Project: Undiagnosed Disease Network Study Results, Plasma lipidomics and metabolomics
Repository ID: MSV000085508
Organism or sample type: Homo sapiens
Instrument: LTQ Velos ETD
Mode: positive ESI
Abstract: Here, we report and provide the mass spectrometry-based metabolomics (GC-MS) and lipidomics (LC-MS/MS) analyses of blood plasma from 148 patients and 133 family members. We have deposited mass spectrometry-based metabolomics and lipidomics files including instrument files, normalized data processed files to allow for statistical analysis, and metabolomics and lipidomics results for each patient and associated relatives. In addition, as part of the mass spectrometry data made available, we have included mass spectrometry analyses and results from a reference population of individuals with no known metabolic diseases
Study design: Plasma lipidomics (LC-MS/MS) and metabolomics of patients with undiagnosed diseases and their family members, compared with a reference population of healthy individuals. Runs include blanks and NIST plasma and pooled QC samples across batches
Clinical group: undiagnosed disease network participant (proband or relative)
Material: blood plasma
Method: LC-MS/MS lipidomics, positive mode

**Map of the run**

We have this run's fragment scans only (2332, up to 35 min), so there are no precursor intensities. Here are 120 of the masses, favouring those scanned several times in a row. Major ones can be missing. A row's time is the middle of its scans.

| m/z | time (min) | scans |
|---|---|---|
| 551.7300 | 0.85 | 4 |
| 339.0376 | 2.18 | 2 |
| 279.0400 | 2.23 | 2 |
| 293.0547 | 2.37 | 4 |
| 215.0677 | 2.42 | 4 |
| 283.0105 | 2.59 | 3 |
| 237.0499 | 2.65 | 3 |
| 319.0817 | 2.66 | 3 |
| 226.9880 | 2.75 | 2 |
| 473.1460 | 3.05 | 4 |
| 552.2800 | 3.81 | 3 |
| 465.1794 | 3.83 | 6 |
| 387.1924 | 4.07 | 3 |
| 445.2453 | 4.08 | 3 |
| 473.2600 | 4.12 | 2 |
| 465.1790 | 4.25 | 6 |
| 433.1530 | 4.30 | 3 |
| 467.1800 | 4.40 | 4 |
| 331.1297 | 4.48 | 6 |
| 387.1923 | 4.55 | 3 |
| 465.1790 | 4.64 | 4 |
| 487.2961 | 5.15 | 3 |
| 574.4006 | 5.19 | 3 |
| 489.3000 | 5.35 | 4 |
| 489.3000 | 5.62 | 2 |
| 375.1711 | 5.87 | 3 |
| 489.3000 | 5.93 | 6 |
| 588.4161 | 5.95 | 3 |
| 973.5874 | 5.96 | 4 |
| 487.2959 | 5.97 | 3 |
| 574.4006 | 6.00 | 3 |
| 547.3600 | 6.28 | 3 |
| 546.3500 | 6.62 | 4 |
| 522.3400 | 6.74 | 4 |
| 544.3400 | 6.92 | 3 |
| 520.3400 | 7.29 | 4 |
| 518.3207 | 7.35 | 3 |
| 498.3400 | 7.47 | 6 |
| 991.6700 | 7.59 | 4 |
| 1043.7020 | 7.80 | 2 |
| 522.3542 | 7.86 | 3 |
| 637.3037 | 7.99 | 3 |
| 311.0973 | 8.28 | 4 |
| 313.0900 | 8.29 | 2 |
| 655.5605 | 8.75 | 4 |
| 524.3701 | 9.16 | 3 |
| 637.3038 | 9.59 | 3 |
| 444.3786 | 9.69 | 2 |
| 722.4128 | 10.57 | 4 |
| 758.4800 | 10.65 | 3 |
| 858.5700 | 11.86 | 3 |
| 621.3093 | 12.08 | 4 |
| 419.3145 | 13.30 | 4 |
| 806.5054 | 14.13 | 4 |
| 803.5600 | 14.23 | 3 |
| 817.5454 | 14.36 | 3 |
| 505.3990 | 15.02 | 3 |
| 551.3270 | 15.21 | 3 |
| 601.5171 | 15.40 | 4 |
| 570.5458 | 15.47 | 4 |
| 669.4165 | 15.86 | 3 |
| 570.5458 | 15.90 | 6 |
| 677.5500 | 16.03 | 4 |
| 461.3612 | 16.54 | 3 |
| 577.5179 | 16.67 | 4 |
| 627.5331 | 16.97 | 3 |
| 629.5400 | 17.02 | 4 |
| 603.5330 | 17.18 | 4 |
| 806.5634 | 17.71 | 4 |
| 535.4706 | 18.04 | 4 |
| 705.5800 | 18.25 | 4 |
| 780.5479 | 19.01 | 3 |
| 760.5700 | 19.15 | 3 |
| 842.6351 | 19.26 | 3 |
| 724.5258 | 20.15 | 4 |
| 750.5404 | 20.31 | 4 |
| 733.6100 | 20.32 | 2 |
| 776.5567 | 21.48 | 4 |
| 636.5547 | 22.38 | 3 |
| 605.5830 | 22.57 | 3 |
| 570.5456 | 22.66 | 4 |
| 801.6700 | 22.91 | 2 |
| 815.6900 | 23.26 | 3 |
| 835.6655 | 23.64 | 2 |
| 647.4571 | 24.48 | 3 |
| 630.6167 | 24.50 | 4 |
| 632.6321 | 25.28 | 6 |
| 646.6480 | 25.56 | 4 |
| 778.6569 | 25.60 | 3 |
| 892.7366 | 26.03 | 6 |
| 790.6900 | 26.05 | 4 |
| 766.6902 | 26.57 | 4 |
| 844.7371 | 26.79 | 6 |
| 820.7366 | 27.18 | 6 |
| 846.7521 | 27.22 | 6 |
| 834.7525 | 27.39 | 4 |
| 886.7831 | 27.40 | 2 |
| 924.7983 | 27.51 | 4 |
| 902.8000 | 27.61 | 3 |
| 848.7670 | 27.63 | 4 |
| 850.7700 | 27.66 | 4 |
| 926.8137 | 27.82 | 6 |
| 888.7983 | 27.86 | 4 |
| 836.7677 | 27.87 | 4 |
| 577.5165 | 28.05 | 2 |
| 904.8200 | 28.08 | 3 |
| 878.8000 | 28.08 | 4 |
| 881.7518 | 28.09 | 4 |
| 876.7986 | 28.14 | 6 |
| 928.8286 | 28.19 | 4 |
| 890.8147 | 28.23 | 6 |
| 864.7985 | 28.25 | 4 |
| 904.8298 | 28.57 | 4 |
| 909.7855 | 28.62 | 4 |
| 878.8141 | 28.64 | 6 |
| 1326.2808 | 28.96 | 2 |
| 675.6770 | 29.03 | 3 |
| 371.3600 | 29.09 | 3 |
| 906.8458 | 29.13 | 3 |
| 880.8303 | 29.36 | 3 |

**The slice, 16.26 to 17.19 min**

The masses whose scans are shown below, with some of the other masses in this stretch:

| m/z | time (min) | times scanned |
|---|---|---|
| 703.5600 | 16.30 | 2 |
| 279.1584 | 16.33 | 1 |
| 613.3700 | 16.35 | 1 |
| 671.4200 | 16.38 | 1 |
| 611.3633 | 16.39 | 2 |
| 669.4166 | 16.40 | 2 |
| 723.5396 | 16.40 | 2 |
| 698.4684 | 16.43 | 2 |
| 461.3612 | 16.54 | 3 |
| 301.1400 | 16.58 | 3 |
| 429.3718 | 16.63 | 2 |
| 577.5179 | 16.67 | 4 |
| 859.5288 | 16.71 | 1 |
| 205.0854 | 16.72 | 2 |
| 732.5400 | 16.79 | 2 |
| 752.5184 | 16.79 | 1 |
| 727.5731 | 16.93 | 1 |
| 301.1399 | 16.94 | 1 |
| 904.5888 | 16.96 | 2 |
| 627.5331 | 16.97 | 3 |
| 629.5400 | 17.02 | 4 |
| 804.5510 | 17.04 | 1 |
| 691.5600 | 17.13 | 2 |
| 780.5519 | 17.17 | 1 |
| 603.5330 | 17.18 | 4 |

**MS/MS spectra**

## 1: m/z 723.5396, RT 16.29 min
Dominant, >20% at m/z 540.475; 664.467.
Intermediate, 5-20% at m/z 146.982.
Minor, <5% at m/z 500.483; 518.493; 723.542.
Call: A weak lead: SM 34:2;O2, C39H77N2O6P, [M+Na]+. Estimated probability 0.55.
Peak formulas, by exact mass: 723.542 = C39H77N2NaO6P+ (precursor); 664.467 = C36H68NNaO6P+ loss of C3H9N; 146.982 = C2H5NaO4P+

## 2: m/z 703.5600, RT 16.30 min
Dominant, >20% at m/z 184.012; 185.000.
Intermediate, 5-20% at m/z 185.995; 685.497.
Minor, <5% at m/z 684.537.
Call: Candidate ion formulas, none certain: C40H80O7P+ 0.17. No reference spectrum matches.

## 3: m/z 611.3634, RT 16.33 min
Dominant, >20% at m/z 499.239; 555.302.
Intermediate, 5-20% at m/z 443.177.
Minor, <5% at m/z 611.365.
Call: Ion formula probably C40H52O3P+. Estimated probability 0.66.
Peak formulas, by exact mass: 611.365 = C40H52O3P+ (precursor); 555.302 = C36H44O3P+ loss of C4H8; 499.239 = C32H36O3P+; 443.177 = C28H28O3P+
Ranked candidates for C40H51O3P [M+H]+: CC(C)(C)c1ccc(OP(Oc2ccc(-c3ccccc3)cc2)Oc2ccc(C(C)(C)C)cc2C(C)(C)C)c(C(C)(C)C)c1 (in silico): 0.10; other: 0.90

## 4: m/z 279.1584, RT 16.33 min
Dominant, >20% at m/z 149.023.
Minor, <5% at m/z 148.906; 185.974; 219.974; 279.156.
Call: Likely formula C16H22O4 ([M+H]+, ion C16H23O4+). Estimated probability 0.77.
Peak formulas, by exact mass: 279.156 = C16H23O4+ (precursor); 149.023 = C8H5O3+
Ranked candidates for C16H22O4 [M+H]+: Dibutyl phthalate, CCCCOC(=O)c1ccccc1C(=O)OCCCC: 0.27; Diisobutyl phthalate, CC(C)COC(=O)c1ccccc1C(=O)OCC(C)C: 0.08; Octyl hydrogen phthalate, CCCCCCCCOC(=O)c1ccccc1C(=O)O: 0.07; other: 0.58

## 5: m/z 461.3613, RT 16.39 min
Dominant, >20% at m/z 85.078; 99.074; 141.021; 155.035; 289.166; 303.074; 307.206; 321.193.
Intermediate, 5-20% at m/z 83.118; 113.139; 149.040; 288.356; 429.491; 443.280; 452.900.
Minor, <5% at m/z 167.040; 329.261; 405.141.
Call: Ion formula probably C29H49O4+. This scan alone may not settle the call. Some main peaks are unassigned, so the spectrum may be mixed.

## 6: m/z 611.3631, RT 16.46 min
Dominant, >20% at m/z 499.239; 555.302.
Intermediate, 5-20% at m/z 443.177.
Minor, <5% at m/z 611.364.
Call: Ion formula probably C40H52O3P+. Estimated probability 0.66.
Peak formulas, by exact mass: 611.364 = C40H52O3P+ (precursor); 555.302 = C36H44O3P+ loss of C4H8; 499.239 = C32H36O3P+; 443.177 = C28H28O3P+
Ranked candidates for C40H51O3P [M+H]+: CC(C)(C)c1ccc(OP(Oc2ccc(-c3ccccc3)cc2)Oc2ccc(C(C)(C)C)cc2C(C)(C)C)c(C(C)(C)C)c1 (in silico): 0.10; other: 0.90

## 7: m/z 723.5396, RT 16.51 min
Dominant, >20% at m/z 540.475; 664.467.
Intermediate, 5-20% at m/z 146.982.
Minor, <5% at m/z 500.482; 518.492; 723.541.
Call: A weak lead: SM 34:2;O2, C39H77N2O6P, [M+Na]+. Estimated probability 0.55.
Peak formulas, by exact mass: 723.541 = C39H77N2NaO6P+ (precursor); 664.467 = C36H68NNaO6P+ loss of C3H9N; 146.982 = C2H5NaO4P+

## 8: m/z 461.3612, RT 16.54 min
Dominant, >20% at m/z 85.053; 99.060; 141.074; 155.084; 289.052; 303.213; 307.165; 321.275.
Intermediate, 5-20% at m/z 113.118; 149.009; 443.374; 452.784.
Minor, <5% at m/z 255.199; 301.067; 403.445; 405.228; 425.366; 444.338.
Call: Composition C29H49O4+; not identified further. This scan alone may not settle the call. Some main peaks are unassigned, so the spectrum may be mixed.

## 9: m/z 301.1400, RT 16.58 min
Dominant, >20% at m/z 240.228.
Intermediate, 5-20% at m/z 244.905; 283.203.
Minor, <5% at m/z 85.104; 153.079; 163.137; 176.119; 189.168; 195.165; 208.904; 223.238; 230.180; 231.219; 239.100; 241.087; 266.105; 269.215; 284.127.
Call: Composition C16H22NaO4+; not identified further. This ion alone may not settle the call.

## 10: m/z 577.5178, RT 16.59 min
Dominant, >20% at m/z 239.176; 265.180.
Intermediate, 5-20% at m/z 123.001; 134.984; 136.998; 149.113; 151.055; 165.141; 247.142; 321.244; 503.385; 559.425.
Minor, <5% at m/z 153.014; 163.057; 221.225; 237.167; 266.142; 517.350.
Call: Composition C37H69O4+; not identified further. This scan alone may not settle the call.

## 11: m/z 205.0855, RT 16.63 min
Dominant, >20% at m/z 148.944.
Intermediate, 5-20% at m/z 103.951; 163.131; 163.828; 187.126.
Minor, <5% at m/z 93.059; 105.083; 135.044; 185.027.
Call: Ion formula probably C12H13O3+. This scan alone may not settle the call. Some main peaks are unassigned, so the spectrum may be mixed.

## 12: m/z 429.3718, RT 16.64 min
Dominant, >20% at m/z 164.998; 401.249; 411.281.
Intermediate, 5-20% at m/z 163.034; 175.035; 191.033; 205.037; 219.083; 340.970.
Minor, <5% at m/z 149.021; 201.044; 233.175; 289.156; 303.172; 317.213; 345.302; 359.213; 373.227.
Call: Composition C29H49O2+; not identified further. This scan alone may not settle the call. Some main peaks are unassigned, so the spectrum may be mixed.

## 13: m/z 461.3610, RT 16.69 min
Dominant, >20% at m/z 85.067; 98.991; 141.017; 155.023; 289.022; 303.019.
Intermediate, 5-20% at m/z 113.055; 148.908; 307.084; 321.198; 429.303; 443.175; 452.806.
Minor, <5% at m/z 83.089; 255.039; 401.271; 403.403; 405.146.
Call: Composition C29H49O4+; not identified further. This scan alone may not settle the call. Some main peaks are unassigned, so the spectrum may be mixed.

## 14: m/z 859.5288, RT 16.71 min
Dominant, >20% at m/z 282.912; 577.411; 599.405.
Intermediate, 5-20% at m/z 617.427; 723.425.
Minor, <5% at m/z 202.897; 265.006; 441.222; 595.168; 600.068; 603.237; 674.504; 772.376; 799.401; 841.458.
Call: Ion formula probably C43H81NaO13P+. This scan alone may not settle the call.

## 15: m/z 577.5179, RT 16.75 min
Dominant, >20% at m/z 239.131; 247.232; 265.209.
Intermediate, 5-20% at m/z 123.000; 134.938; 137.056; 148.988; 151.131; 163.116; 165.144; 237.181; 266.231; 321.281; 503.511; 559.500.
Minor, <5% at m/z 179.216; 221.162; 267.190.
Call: Composition C37H69O4+; not identified further. This scan alone may not settle the call. Some main peaks are unassigned, so the spectrum may be mixed.

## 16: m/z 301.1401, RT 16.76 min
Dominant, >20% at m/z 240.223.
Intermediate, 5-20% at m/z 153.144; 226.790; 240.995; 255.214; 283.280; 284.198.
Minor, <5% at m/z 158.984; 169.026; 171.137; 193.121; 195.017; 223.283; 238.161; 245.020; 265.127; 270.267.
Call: Composition C16H22NaO4+; not identified further. This ion alone may not settle the call.

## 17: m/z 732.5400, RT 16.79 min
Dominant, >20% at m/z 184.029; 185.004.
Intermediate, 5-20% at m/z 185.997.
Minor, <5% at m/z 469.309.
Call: Ion formula probably C40H77NO8P+. What was isolated is the M+2 isotope of that ion. Estimated probability 0.52.

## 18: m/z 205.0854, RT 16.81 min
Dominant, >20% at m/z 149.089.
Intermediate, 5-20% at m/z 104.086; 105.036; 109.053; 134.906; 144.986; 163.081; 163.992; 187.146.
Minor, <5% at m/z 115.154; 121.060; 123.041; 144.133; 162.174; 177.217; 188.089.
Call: Ion formula probably C12H13O3+. This scan alone may not settle the call. Some main peaks are unassigned, so the spectrum may be mixed.

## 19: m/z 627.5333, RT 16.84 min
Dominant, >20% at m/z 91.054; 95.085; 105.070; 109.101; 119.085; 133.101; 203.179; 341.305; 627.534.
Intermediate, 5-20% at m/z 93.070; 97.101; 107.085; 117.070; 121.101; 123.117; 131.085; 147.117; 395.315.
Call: Ion formula probably C41H71O4+.
Peak formulas, by exact mass: 627.534 = C41H71O4+ (precursor); 395.315 = C24H43O4+; 341.305 = C21H41O3+; 203.179 = C15H23+; 147.117 = C11H15+; 133.101 = C10H13+; 131.085 = C10H11+; 123.117 = C9H15+; 121.101 = C9H13+; 119.085 = C9H11+; 117.070 = C9H9+; 109.101 = C8H13+; 107.085 = C8H11+; 105.070 = C8H9+; 97.101 = C7H13+; 95.085 = C7H11+; 93.070 = C7H9+; 91.054 = C7H7+

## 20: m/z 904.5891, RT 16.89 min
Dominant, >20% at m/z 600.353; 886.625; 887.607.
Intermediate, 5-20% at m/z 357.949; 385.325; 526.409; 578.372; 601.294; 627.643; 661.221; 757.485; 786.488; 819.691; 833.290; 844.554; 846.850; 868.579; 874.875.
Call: Ion formula probably C47H87NO13P+. Some main peaks are unassigned, so the spectrum may be mixed.

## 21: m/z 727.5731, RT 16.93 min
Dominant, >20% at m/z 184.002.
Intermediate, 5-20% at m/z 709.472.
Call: Ion formula probably C41H80N2O6P+. This scan alone may not settle the call.

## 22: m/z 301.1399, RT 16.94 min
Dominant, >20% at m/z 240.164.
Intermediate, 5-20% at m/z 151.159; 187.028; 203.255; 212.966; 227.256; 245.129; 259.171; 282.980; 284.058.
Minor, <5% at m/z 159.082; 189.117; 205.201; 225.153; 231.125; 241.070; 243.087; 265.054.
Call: Composition C16H22NaO4+; not identified further. This ion alone may not settle the call.

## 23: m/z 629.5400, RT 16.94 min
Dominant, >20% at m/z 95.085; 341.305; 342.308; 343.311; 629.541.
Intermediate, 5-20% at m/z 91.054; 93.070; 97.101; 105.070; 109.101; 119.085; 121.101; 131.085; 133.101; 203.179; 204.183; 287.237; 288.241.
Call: Ion formula probably C41H71O4+. What was isolated is the M+2 isotope of that ion. Estimated probability 0.86.

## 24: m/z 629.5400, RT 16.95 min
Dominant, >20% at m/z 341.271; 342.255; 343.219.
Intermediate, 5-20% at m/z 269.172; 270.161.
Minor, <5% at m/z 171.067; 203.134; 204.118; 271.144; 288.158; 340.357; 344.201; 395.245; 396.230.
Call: Ion formula probably C41H71O4+. What was isolated is the M+2 isotope of that ion.

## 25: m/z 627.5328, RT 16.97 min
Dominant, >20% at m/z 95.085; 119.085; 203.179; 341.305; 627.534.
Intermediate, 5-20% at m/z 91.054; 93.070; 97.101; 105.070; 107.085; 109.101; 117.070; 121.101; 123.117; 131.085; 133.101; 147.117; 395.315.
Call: Ion formula probably C41H71O4+.
Peak formulas, by exact mass: 627.534 = C41H71O4+ (precursor); 395.315 = C24H43O4+; 341.305 = C21H41O3+; 203.179 = C15H23+; 147.117 = C11H15+; 133.101 = C10H13+; 131.085 = C10H11+; 123.117 = C9H15+; 121.101 = C9H13+; 119.085 = C9H11+; 117.070 = C9H9+; 109.101 = C8H13+; 107.085 = C8H11+; 105.070 = C8H9+; 97.101 = C7H13+; 95.085 = C7H11+; 93.070 = C7H9+; 91.054 = C7H7+

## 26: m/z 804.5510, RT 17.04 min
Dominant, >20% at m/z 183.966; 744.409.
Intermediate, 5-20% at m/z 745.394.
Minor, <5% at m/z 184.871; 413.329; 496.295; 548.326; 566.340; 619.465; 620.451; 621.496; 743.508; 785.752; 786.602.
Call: Ion formula probably C46H79NO8P+. This scan alone may not settle the call.

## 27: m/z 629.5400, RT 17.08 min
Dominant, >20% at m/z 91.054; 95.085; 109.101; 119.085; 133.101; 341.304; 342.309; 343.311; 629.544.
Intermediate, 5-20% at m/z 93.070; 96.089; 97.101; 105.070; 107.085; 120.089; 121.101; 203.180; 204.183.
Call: Ion formula probably C41H71O4+. Estimated probability 0.85. Class: Glycerolipids. What was isolated is the M+2 isotope of that ion.

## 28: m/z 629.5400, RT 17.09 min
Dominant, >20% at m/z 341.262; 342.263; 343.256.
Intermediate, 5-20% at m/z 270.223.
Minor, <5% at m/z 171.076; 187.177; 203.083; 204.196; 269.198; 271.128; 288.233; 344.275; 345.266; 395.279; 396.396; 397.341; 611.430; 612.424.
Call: Ion formula probably C41H71O4+. What was isolated is the M+2 isotope of that ion.

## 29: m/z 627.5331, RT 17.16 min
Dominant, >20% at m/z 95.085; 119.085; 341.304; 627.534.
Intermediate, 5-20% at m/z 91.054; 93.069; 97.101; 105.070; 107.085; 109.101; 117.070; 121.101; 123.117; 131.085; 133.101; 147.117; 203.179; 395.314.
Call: Ion formula probably C41H71O4+.
Peak formulas, by exact mass: 627.534 = C41H71O4+ (precursor); 395.314 = C24H43O4+; 341.304 = C21H41O3+; 203.179 = C15H23+; 147.117 = C11H15+; 133.101 = C10H13+; 131.085 = C10H11+; 123.117 = C9H15+; 121.101 = C9H13+; 119.085 = C9H11+; 117.070 = C9H9+; 109.101 = C8H13+; 107.085 = C8H11+; 105.070 = C8H9+; 97.101 = C7H13+; 95.085 = C7H11+; 93.069 = C7H9+; 91.054 = C7H7+

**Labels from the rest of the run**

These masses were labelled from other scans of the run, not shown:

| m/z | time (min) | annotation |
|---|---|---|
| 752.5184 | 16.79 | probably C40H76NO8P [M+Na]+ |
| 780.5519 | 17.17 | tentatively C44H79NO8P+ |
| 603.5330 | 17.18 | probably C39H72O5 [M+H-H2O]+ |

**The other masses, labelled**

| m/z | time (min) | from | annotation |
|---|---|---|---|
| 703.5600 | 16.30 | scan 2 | unlabelled |
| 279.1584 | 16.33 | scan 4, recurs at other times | probably C16H22O4 [M+H]+ (perhaps background, or a peak's tail) |
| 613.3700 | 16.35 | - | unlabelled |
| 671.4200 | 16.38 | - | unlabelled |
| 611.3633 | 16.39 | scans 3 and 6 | tentatively C40H52O3P+ |
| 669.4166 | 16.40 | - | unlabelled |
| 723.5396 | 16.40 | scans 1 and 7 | tentatively SM 34:2;O2, C39H77N2O6P [M+Na]+ |
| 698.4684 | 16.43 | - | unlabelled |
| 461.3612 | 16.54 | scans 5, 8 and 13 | tentatively C29H49O4+ (the spectrum may be mixed) |
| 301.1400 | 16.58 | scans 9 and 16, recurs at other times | probably C16H22NaO4+ (perhaps background, or a peak's tail) |
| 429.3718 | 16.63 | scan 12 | probably C29H49O2+ (the spectrum may be mixed) |
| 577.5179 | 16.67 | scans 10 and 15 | probably C37H69O4+ |
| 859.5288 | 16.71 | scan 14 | tentatively C43H81NaO13P+ |
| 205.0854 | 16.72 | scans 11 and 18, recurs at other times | tentatively C12H13O3+ (the spectrum may be mixed) (perhaps background, or a peak's tail) |
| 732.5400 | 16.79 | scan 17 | perhaps an isotope peak of C40H77NO8P+ |
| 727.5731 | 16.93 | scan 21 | tentatively C41H80N2O6P+ |
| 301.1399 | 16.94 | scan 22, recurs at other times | probably C16H22NaO4+ (perhaps background, or a peak's tail) |
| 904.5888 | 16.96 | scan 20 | tentatively C47H87NO13P+ (the spectrum may be mixed) |
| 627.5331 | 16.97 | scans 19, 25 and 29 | tentatively C41H71O4+ |
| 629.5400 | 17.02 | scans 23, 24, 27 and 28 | perhaps an isotope peak of C41H71O4+ |
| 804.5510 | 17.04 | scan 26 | tentatively C46H79NO8P+ |
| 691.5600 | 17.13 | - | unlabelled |